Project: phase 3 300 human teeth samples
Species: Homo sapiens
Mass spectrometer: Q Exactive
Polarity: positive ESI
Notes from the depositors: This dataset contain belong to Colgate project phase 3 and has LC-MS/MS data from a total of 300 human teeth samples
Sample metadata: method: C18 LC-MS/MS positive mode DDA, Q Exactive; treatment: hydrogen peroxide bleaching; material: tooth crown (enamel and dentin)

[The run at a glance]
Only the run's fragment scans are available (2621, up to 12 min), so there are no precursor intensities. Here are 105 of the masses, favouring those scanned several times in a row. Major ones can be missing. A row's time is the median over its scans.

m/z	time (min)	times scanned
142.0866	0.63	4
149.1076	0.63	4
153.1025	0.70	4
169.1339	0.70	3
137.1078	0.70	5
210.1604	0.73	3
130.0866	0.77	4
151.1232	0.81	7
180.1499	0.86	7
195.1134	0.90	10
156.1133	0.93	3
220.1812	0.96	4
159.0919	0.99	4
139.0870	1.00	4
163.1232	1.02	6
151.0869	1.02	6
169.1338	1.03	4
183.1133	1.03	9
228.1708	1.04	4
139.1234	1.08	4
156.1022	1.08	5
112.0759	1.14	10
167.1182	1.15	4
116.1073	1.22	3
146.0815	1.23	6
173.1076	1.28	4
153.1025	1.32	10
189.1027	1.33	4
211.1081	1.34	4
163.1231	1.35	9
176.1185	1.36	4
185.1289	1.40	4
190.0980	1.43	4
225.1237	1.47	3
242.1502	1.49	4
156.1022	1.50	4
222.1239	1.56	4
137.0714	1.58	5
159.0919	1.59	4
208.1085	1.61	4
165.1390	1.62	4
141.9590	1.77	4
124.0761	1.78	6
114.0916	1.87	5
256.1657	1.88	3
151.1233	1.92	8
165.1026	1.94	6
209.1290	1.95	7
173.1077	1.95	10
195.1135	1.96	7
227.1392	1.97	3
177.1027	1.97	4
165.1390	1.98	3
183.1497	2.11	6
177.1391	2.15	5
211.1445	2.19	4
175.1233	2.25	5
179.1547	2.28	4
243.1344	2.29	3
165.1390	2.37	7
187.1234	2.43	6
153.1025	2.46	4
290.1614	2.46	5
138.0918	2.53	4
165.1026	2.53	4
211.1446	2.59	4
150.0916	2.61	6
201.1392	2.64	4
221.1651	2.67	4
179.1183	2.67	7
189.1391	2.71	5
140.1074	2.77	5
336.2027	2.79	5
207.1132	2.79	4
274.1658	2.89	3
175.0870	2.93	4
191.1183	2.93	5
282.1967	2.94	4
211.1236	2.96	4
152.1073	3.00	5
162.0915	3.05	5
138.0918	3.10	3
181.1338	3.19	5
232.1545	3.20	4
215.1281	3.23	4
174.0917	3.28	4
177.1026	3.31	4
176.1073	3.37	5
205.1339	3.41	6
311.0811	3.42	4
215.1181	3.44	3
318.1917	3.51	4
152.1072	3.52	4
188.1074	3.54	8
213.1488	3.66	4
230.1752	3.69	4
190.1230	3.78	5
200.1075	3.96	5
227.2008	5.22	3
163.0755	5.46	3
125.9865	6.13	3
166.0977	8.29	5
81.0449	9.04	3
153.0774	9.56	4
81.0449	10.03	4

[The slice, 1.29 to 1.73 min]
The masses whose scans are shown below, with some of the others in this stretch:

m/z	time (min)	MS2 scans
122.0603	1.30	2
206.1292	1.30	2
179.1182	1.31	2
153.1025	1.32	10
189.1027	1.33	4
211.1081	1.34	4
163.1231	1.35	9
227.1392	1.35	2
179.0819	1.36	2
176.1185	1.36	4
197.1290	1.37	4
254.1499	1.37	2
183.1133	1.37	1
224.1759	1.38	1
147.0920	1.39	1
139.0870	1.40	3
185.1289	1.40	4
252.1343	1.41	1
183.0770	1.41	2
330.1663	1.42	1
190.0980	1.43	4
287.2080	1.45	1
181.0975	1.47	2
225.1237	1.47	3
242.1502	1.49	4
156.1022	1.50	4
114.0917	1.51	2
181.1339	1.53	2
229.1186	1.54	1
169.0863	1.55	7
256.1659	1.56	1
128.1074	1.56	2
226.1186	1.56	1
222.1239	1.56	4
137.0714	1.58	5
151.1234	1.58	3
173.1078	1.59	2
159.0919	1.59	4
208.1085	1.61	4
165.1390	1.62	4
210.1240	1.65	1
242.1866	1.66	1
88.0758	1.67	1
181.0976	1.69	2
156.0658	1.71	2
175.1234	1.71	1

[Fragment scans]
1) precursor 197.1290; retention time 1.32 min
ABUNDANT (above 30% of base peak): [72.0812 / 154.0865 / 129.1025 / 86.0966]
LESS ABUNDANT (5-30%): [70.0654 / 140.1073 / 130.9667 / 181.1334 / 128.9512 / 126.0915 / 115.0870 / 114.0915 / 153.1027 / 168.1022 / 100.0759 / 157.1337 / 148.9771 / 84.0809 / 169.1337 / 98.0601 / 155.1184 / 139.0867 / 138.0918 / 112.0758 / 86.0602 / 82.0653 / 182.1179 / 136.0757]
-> Tentative composition C10H17N2O2+. Possibly formed in the source. (p = 0.75).
Annotated peaks: 169.1337 C9H17N2O+ (loss of CO); 168.1022 C9H14NO2+ (loss of CH3N); 155.1184 C8H15N2O+ (loss of C2H2O); 154.0865 C8H12NO2+ (loss of C2H5N); 153.1027 C8H13N2O+ (loss of C2H4O); 140.1073 C8H14NO+ (loss of C2H3NO); 139.0867 C7H11N2O+ (loss of C3H6O); 138.0918 C8H12NO+ (loss of C2H5NO); 136.0757 C8H10NO+ (loss of C2H7NO); 129.1025 C6H13N2O+ (loss of C4H4O); 126.0915 C7H12NO+ (loss of C3H5NO); 115.0870 C5H11N2O+ (loss of C5H6O); 114.0915 C6H12NO+ (loss of C4H5NO); 112.0758 C6H10NO+ (loss of C4H7NO); 100.0759 C5H10NO+ (loss of C5H7NO); 98.0601 C5H8NO+ (loss of C5H9NO); 86.0966 C5H12N+; 86.0602 C4H8NO+; 84.0809 C5H10N+; 82.0653 C5H8N+; 72.0812 C4H10N+; 70.0654 C4H8N+

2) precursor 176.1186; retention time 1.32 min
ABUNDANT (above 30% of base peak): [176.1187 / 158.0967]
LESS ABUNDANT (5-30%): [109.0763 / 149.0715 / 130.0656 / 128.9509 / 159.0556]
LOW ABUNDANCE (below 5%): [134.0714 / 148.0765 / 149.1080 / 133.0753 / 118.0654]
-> The ion is C10H14N3+. A better scan would help confirm this.

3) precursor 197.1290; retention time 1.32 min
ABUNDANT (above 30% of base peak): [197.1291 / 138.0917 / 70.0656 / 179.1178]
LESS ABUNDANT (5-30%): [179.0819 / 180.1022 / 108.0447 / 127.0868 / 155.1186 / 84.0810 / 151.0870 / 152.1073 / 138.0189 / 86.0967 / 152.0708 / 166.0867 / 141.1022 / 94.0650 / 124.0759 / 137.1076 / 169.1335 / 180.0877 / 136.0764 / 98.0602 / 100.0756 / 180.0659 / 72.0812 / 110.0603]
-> The ion is C10H17N2O2+. Possibly formed in the source. (p = 0.99).
Annotated peaks: 197.1291 C10H17N2O2+ precursor; 180.1022 C10H14NO2+ (loss of NH3); 179.1178 C10H15N2O+ (loss of H2O); 169.1335 C9H17N2O+ (loss of CO); 166.0867 C9H12NO2+ (loss of CH5N); 155.1186 C8H15N2O+ (loss of C2H2O); 152.1073 C9H14NO+ (loss of CH3NO); 152.0708 C8H10NO2+ (loss of C2H7N); 151.0870 C8H11N2O+ (loss of C2H6O); 141.1022 C7H13N2O+ (loss of C3H4O); 138.0917 C8H12NO+ (loss of C2H5NO); 137.1076 C8H13N2+ (loss of C2H4O2); 136.0764 C8H10NO+ (loss of C2H7NO); 127.0868 C6H11N2O+ (loss of C4H6O); 124.0759 C7H10NO+ (loss of C3H7NO); 110.0603 C6H8NO+ (loss of C4H9NO); 108.0447 C6H6NO+ (loss of C4H11NO); 100.0756 C5H10NO+ (loss of C5H7NO); 98.0602 C5H8NO+ (loss of C5H9NO); 94.0650 C6H8N+; 86.0967 C5H12N+; 84.0810 C5H10N+; 72.0812 C4H10N+; 70.0656 C4H8N+

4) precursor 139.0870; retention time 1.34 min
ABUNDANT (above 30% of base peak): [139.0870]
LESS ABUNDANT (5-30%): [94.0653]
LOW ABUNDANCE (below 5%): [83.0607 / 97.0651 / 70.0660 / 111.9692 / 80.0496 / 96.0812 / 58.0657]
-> Likely formula C7H10N2O ([M+H]+, ion C7H11N2O+). (p = 0.99).
Annotated peaks: 139.0870 C7H11N2O+ precursor; 97.0651 C6H9O+ (loss of CH2N2); 96.0812 C6H10N+ (loss of HNCO); 94.0653 C6H8N+ (loss of CH3NO); 83.0607 C4H7N2+ (loss of C3H4O); 80.0496 C5H6N+ (loss of C2H5NO); 70.0660 C4H8N+ (loss of C3H3NO); 58.0657 C3H8N+ (loss of C4H3NO)

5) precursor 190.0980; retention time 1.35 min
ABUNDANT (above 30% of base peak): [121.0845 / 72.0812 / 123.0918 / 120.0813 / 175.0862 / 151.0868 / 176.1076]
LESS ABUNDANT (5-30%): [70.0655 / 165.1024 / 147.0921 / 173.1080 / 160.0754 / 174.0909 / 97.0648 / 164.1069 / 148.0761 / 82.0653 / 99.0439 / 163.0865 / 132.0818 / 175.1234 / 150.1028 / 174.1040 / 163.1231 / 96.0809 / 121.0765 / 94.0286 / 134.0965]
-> Tentative composition C10H12N3O+.

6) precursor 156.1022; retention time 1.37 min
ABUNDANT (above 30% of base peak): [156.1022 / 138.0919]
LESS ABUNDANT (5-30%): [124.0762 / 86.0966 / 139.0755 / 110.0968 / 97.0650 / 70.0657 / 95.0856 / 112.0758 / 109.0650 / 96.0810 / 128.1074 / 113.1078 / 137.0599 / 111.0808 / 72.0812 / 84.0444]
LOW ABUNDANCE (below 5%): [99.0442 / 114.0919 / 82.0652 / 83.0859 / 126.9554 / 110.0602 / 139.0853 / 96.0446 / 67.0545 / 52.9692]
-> The ion is C8H14NO2+. (p = 1.00).
Annotated peaks: 156.1022 C8H14NO2+ precursor; 139.0755 C8H11O2+ (loss of NH3); 138.0919 C8H12NO+ (loss of H2O); 128.1074 C7H14NO+ (loss of CO); 124.0762 C7H10NO+ (loss of CH4O); 114.0919 C6H12NO+ (loss of C2H2O); 112.0758 C6H10NO+ (loss of C2H4O); 111.0808 C7H11O+ (loss of CH3NO); 110.0968 C7H12N+ (loss of CH2O2); 110.0602 C6H8NO+ (loss of C2H6O); 109.0650 C7H9O+ (loss of CH5NO); 99.0442 C5H7O2+ (loss of C3H7N); 97.0650 C6H9O+ (loss of C2H5NO); 96.0810 C6H10N+ (loss of C2H4O2); 96.0446 C5H6NO+ (loss of C3H8O); 95.0856 C7H11+ (loss of CH3NO2); 86.0966 C5H12N+ (loss of C3H2O2); 84.0444 C4H6NO+ (loss of C4H8O); 83.0859 C6H11+ (loss of C2H3NO2); 82.0652 C5H8N+ (loss of C3H6O2); 72.0812 C4H10N+ (loss of C4H4O2); 70.0657 C4H8N+ (loss of C4H6O2); 67.0545 C5H7+ (loss of C3H7NO2)

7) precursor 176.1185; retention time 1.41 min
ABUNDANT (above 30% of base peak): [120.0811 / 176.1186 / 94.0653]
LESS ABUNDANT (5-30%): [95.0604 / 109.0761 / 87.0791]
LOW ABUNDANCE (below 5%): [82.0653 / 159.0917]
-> The ion is C10H14N3+. (p = 0.99).
Annotated peaks: 176.1186 C10H14N3+ precursor; 159.0917 C10H11N2+ (loss of NH3); 120.0811 C8H10N+ (loss of C2H4N2); 109.0761 C6H9N2+ (loss of C4H5N); 95.0604 C5H7N2+ (loss of C5H7N); 94.0653 C6H8N+ (loss of C4H6N2); 82.0653 C5H8N+ (loss of C5H6N2)

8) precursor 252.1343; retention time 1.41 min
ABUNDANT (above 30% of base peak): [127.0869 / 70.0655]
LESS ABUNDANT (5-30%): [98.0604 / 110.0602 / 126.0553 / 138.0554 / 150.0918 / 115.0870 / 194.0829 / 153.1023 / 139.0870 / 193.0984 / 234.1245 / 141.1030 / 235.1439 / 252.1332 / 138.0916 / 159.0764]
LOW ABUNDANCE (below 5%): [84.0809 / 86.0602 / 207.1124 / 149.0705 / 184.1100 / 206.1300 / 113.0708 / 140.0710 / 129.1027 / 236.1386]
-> Likely formula C12H17N3O3 ([M+H]+, ion C12H18N3O3+). (p = 0.85).
Annotated peaks: 252.1332 C12H18N3O3+ precursor; 234.1245 C12H16N3O2+ (loss of H2O); 207.1124 C11H15N2O2+ (loss of CH3NO); 206.1300 C11H16N3O+ (loss of CH2O2); 193.0984 C10H13N2O2+ (loss of C2H5NO); 159.0764 C6H11N2O3+ (loss of C6H7N); 153.1023 C8H13N2O+ (loss of C4H5NO2); 150.0918 C9H12NO+; 149.0705 C8H9N2O+; 141.1030 C7H13N2O+; 140.0710 C7H10NO2+; 139.0870 C7H11N2O+; 138.0916 C8H12NO+; 138.0554 C7H8NO2+; 129.1027 C6H13N2O+; 127.0869 C6H11N2O+; 126.0553 C6H8NO2+; 115.0870 C5H11N2O+; 113.0708 C5H9N2O+; 110.0602 C6H8NO+; 98.0604 C5H8NO+; 86.0602 C4H8NO+; 84.0809 C5H10N+; 70.0655 C4H8N+

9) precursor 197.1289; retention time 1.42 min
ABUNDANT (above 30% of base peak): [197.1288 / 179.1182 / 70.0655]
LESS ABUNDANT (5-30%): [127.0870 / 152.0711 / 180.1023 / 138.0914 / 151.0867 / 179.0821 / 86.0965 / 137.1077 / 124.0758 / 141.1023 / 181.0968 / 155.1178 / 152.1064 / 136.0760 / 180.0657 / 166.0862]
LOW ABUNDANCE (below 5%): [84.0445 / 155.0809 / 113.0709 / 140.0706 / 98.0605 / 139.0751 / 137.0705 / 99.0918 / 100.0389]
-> The ion is C10H17N2O2+. (p = 0.99).
Annotated peaks: 197.1288 C10H17N2O2+ precursor; 181.0968 C9H13N2O2+ (loss of CH4); 180.1023 C10H14NO2+ (loss of NH3); 179.1182 C10H15N2O+ (loss of H2O); 166.0862 C9H12NO2+ (loss of CH5N); 155.1178 C8H15N2O+ (loss of C2H2O); 155.0809 C7H11N2O2+ (loss of C3H6); 152.1064 C9H14NO+ (loss of CH3NO); 152.0711 C8H10NO2+ (loss of C2H7N); 151.0867 C8H11N2O+ (loss of C2H6O); 141.1023 C7H13N2O+ (loss of C3H4O); 140.0706 C7H10NO2+ (loss of C3H7N); 139.0751 C8H11O2+ (loss of C2H6N2); 138.0914 C8H12NO+ (loss of C2H5NO); 137.1077 C8H13N2+ (loss of C2H4O2); 137.0705 C7H9N2O+ (loss of C3H8O); 136.0760 C8H10NO+ (loss of C2H7NO); 127.0870 C6H11N2O+ (loss of C4H6O); 124.0758 C7H10NO+ (loss of C3H7NO); 113.0709 C5H9N2O+ (loss of C5H8O); 100.0389 C4H6NO2+ (loss of C6H11N); 99.0918 C5H11N2+ (loss of C5H6O2); 98.0605 C5H8NO+ (loss of C5H9NO); 86.0965 C5H12N+; 84.0445 C4H6NO+; 70.0655 C4H8N+

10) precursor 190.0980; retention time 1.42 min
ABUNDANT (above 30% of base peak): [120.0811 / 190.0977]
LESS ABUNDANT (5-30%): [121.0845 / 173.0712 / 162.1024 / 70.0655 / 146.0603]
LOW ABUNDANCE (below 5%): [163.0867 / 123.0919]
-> The ion is C10H12N3O+. (p = 0.90).
Annotated peaks: 190.0977 C10H12N3O+ precursor; 173.0712 C10H9N2O+ (loss of NH3); 163.0867 C9H11N2O+ (loss of HCN); 162.1024 C9H12N3+ (loss of CO); 146.0603 C9H8NO+ (loss of CH4N2); 123.0919 C7H11N2+ (loss of C3HNO); 120.0811 C8H10N+ (loss of C2H2N2O); 70.0655 C4H8N+

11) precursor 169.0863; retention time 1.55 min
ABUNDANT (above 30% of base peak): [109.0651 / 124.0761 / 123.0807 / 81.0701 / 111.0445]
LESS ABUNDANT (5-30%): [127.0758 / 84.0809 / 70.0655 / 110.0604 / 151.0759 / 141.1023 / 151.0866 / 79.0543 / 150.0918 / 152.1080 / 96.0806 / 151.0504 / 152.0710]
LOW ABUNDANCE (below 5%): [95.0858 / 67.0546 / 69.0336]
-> Precursor loses C2H2O to 127.0758, CH2O2 to 123.0807, C2H4O2 to 109.0651. Low-mass fragments fit 151.0759 C9H11O2+, 127.0758 C7H11O2+, 124.0761 C7H10NO+, 123.0807 C8H11O+, 111.0445 C6H7O2+, 110.0604 C6H8NO+, 109.0651 C7H9O+, 96.0806 C6H10N+, 81.0701 C6H9+, 79.0543 C6H7+.

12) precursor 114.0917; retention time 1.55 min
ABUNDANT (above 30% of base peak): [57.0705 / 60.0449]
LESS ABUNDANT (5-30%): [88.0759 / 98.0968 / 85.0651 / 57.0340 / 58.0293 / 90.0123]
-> Likely formula C6H11NO ([M+H]+, ion C6H12NO+). (p = 0.76).
Annotated peaks: 88.0759 C4H10NO+ (loss of C2H2); 85.0651 C5H9O+ (loss of CH3N); 60.0449 C2H6NO+ (loss of C4H6); 58.0293 C2H4NO+ (loss of C4H8); 57.0705 C4H9+ (loss of C2H3NO); 57.0340 C3H5O+ (loss of C3H7N)

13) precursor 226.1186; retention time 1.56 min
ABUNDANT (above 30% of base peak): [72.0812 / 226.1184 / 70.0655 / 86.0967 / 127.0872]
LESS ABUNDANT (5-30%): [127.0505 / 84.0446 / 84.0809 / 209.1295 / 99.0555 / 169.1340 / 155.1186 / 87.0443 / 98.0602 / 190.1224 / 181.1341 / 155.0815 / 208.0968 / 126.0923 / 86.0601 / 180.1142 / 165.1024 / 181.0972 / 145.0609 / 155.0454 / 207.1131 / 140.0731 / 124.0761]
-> Tentative composition C10H16N3O3+. Another ion of the same compound would help confirm this. (p = 0.86).
Annotated peaks: 226.1184 C10H16N3O3+ precursor; 181.0972 C9H13N2O2+ (loss of CH3NO); 180.1142 C9H14N3O+ (loss of CH2O2); 165.1024 C9H13N2O+ (loss of CH3NO2); 155.1186 C8H15N2O+ (loss of C2HNO2); 155.0815 C7H11N2O2+ (loss of C3H5NO); 155.0454 C6H7N2O3+ (loss of C4H9N); 145.0609 C5H9N2O3+ (loss of C5H7N); 127.0872 C6H11N2O+ (loss of C4H5NO2); 127.0505 C5H7N2O2+ (loss of C5H9NO); 126.0923 C7H12NO+; 124.0761 C7H10NO+; 99.0555 C4H7N2O+; 98.0602 C5H8NO+; 87.0443 C4H7O2+; 86.0967 C5H12N+; 86.0601 C4H8NO+; 84.0809 C5H10N+; 84.0446 C4H6NO+; 72.0812 C4H10N+; 70.0655 C4H8N+

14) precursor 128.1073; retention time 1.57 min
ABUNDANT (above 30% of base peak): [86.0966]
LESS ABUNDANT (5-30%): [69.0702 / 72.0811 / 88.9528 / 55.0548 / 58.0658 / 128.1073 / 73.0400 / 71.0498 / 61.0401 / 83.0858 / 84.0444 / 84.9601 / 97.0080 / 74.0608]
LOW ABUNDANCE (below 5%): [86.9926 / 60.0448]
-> Likely formula C7H13NO ([M+H]+, ion C7H14NO+). (p = 0.73).
Annotated peaks: 128.1073 C7H14NO+ precursor; 86.0966 C5H12N+ (loss of C2H2O); 84.0444 C4H6NO+ (loss of C3H8); 83.0858 C6H11+ (loss of CH3NO); 74.0608 C3H8NO+ (loss of C4H6); 72.0811 C4H10N+ (loss of C3H4O); 71.0498 C4H7O+ (loss of C3H7N); 69.0702 C5H9+ (loss of C2H5NO); 60.0448 C2H6NO+ (loss of C5H8); 58.0658 C3H8N+ (loss of C4H6O); 55.0548 C4H7+ (loss of C3H7NO)

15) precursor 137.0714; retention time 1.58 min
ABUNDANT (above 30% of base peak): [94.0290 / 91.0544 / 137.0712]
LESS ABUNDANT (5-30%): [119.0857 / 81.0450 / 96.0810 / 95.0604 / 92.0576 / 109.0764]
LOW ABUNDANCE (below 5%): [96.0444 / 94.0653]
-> Tentative composition C7H9N2O+.

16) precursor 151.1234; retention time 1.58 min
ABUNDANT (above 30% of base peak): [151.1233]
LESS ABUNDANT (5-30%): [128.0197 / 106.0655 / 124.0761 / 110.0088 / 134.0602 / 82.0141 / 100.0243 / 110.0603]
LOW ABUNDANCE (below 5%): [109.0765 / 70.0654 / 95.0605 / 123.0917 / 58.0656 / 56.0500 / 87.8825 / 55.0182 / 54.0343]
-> Tentative composition C9H15N2+. A better scan would help confirm this.

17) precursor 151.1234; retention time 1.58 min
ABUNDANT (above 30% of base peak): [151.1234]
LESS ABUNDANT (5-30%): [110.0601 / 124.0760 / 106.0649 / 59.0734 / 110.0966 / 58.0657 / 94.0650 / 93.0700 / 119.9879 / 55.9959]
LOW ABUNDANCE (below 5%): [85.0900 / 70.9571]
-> Tentative composition C9H15N2+. A better scan would help confirm this.

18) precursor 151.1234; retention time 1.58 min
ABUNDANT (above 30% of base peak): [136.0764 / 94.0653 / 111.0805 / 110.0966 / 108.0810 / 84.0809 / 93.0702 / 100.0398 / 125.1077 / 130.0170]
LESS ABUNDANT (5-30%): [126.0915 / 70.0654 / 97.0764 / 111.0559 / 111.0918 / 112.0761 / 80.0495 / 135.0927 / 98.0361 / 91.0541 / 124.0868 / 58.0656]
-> Tentative composition C9H15N2+. (p = 0.55).
Annotated peaks: 135.0927 C8H11N2+ (loss of CH4); 125.1077 C7H13N2+ (loss of C2H2); 111.0918 C6H11N2+ (loss of C3H4); 110.0966 C7H12N+ (loss of C2H3N); 108.0810 C7H10N+ (loss of C2H5N); 97.0764 C5H9N2+ (loss of C4H6); 94.0653 C6H8N+ (loss of C3H7N); 93.0702 C7H9+ (loss of C2H6N2); 91.0541 C7H7+ (loss of C2H8N2); 84.0809 C5H10N+ (loss of C4H5N); 80.0495 C5H6N+ (loss of C4H9N); 70.0654 C4H8N+ (loss of C5H7N); 58.0656 C3H8N+ (loss of C6H7N)

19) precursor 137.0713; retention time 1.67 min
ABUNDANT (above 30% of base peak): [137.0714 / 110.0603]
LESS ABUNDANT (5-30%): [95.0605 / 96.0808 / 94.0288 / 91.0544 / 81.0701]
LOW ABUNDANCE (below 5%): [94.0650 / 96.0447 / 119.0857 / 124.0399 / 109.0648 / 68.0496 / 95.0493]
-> The ion is C7H9N2O+. (p = 0.98).
Annotated peaks: 137.0714 C7H9N2O+ precursor; 110.0603 C6H8NO+ (loss of HCN); 96.0447 C5H6NO+ (loss of C2H3N); 95.0605 C5H7N2+ (loss of C2H2O); 95.0493 C6H7O+ (loss of CH2N2); 94.0650 C6H8N+ (loss of HNCO); 94.0288 C5H4NO+ (loss of C2H5N); 81.0701 C6H9+ (loss of CN2O); 68.0496 C4H6N+ (loss of C3H3NO)

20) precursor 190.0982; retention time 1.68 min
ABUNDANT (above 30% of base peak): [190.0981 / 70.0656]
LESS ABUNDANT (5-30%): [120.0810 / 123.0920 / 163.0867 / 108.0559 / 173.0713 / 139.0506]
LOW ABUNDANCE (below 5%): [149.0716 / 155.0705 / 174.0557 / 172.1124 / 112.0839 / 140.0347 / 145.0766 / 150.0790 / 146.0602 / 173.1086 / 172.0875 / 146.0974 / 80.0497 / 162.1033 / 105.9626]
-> Tentative composition C10H12N3O+. (p = 0.55).
Annotated peaks: 190.0981 C10H12N3O+ precursor; 173.0713 C10H9N2O+ (loss of NH3); 172.0875 C10H10N3+ (loss of H2O); 163.0867 C9H11N2O+ (loss of HCN); 162.1033 C9H12N3+ (loss of CO); 149.0716 C8H9N2O+ (loss of C2H3N); 146.0602 C9H8NO+ (loss of CH4N2); 145.0766 C9H9N2+ (loss of CH3NO); 123.0920 C7H11N2+ (loss of C3HNO); 120.0810 C8H10N+ (loss of C2H2N2O); 108.0559 C5H6N3+ (loss of C5H6O); 80.0497 C5H6N+; 70.0656 C4H8N+

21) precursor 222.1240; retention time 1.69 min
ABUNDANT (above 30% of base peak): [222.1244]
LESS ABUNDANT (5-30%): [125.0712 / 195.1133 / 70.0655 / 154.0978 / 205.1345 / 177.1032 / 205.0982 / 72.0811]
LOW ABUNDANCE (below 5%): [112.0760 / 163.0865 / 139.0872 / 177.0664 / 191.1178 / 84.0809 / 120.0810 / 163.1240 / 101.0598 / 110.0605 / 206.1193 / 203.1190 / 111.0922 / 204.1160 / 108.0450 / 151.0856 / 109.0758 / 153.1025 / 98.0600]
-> The ion is C11H16N3O2+. (p = 0.97).
Annotated peaks: 222.1244 C11H16N3O2+ precursor; 205.0982 C11H13N2O2+ (loss of NH3); 195.1133 C10H15N2O2+ (loss of HCN); 177.1032 C10H13N2O+ (loss of CH3NO); 177.0664 C9H9N2O2+ (loss of C2H7N); 163.1240 C10H15N2+ (loss of CHNO2); 163.0865 C9H11N2O+ (loss of C2H5NO); 154.0978 C7H12N3O+ (loss of C4H4O); 153.1025 C8H13N2O+ (loss of C3H3NO); 139.0872 C7H11N2O+ (loss of C4H5NO); 125.0712 C6H9N2O+ (loss of C5H7NO); 120.0810 C8H10N+; 112.0760 C6H10NO+; 111.0922 C6H11N2+; 110.0605 C6H8NO+; 109.0758 C6H9N2+; 108.0450 C6H6NO+; 101.0598 C5H9O2+; 98.0600 C5H8NO+; 84.0809 C5H10N+; 72.0811 C4H10N+; 70.0655 C4H8N+

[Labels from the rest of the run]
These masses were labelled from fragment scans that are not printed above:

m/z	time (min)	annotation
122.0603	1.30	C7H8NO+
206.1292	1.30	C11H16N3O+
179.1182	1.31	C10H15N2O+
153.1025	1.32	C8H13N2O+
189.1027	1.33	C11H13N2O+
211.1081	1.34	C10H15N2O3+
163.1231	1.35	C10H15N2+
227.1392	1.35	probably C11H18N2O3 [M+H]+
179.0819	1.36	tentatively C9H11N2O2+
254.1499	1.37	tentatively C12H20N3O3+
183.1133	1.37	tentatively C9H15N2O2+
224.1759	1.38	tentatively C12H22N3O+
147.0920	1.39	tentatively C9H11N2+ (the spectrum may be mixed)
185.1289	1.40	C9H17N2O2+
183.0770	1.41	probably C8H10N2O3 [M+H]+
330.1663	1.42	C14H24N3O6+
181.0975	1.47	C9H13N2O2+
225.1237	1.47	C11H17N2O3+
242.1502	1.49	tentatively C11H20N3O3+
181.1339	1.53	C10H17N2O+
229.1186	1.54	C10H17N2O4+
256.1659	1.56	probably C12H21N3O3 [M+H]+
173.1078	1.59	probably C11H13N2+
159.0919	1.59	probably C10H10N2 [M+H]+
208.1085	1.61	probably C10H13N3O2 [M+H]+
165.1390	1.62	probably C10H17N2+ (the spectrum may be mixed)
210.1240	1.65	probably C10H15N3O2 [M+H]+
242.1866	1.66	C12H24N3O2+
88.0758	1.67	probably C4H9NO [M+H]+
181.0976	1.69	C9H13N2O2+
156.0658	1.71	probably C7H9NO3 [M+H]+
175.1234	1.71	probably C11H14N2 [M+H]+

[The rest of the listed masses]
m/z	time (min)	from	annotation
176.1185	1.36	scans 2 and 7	probably C10H14N3+
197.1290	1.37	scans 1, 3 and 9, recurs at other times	tentatively C10H17N2O2+ (perhaps background, or a peak's tail)
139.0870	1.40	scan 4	probably C7H10N2O [M+H]+
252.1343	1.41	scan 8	probably C12H17N3O3 [M+H]+
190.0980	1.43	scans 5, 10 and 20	tentatively C10H12N3O+
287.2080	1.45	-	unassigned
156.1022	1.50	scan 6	C8H14NO2+
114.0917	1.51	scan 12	probably C6H11NO [M+H]+
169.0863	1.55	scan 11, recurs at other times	unassigned (perhaps background, or a peak's tail)
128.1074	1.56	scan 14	probably C7H13NO [M+H]+
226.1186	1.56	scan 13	tentatively C10H16N3O3+
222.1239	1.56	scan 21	C11H16N3O2+
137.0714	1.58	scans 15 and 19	tentatively C7H9N2O+
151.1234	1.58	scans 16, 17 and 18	tentatively C9H15N2+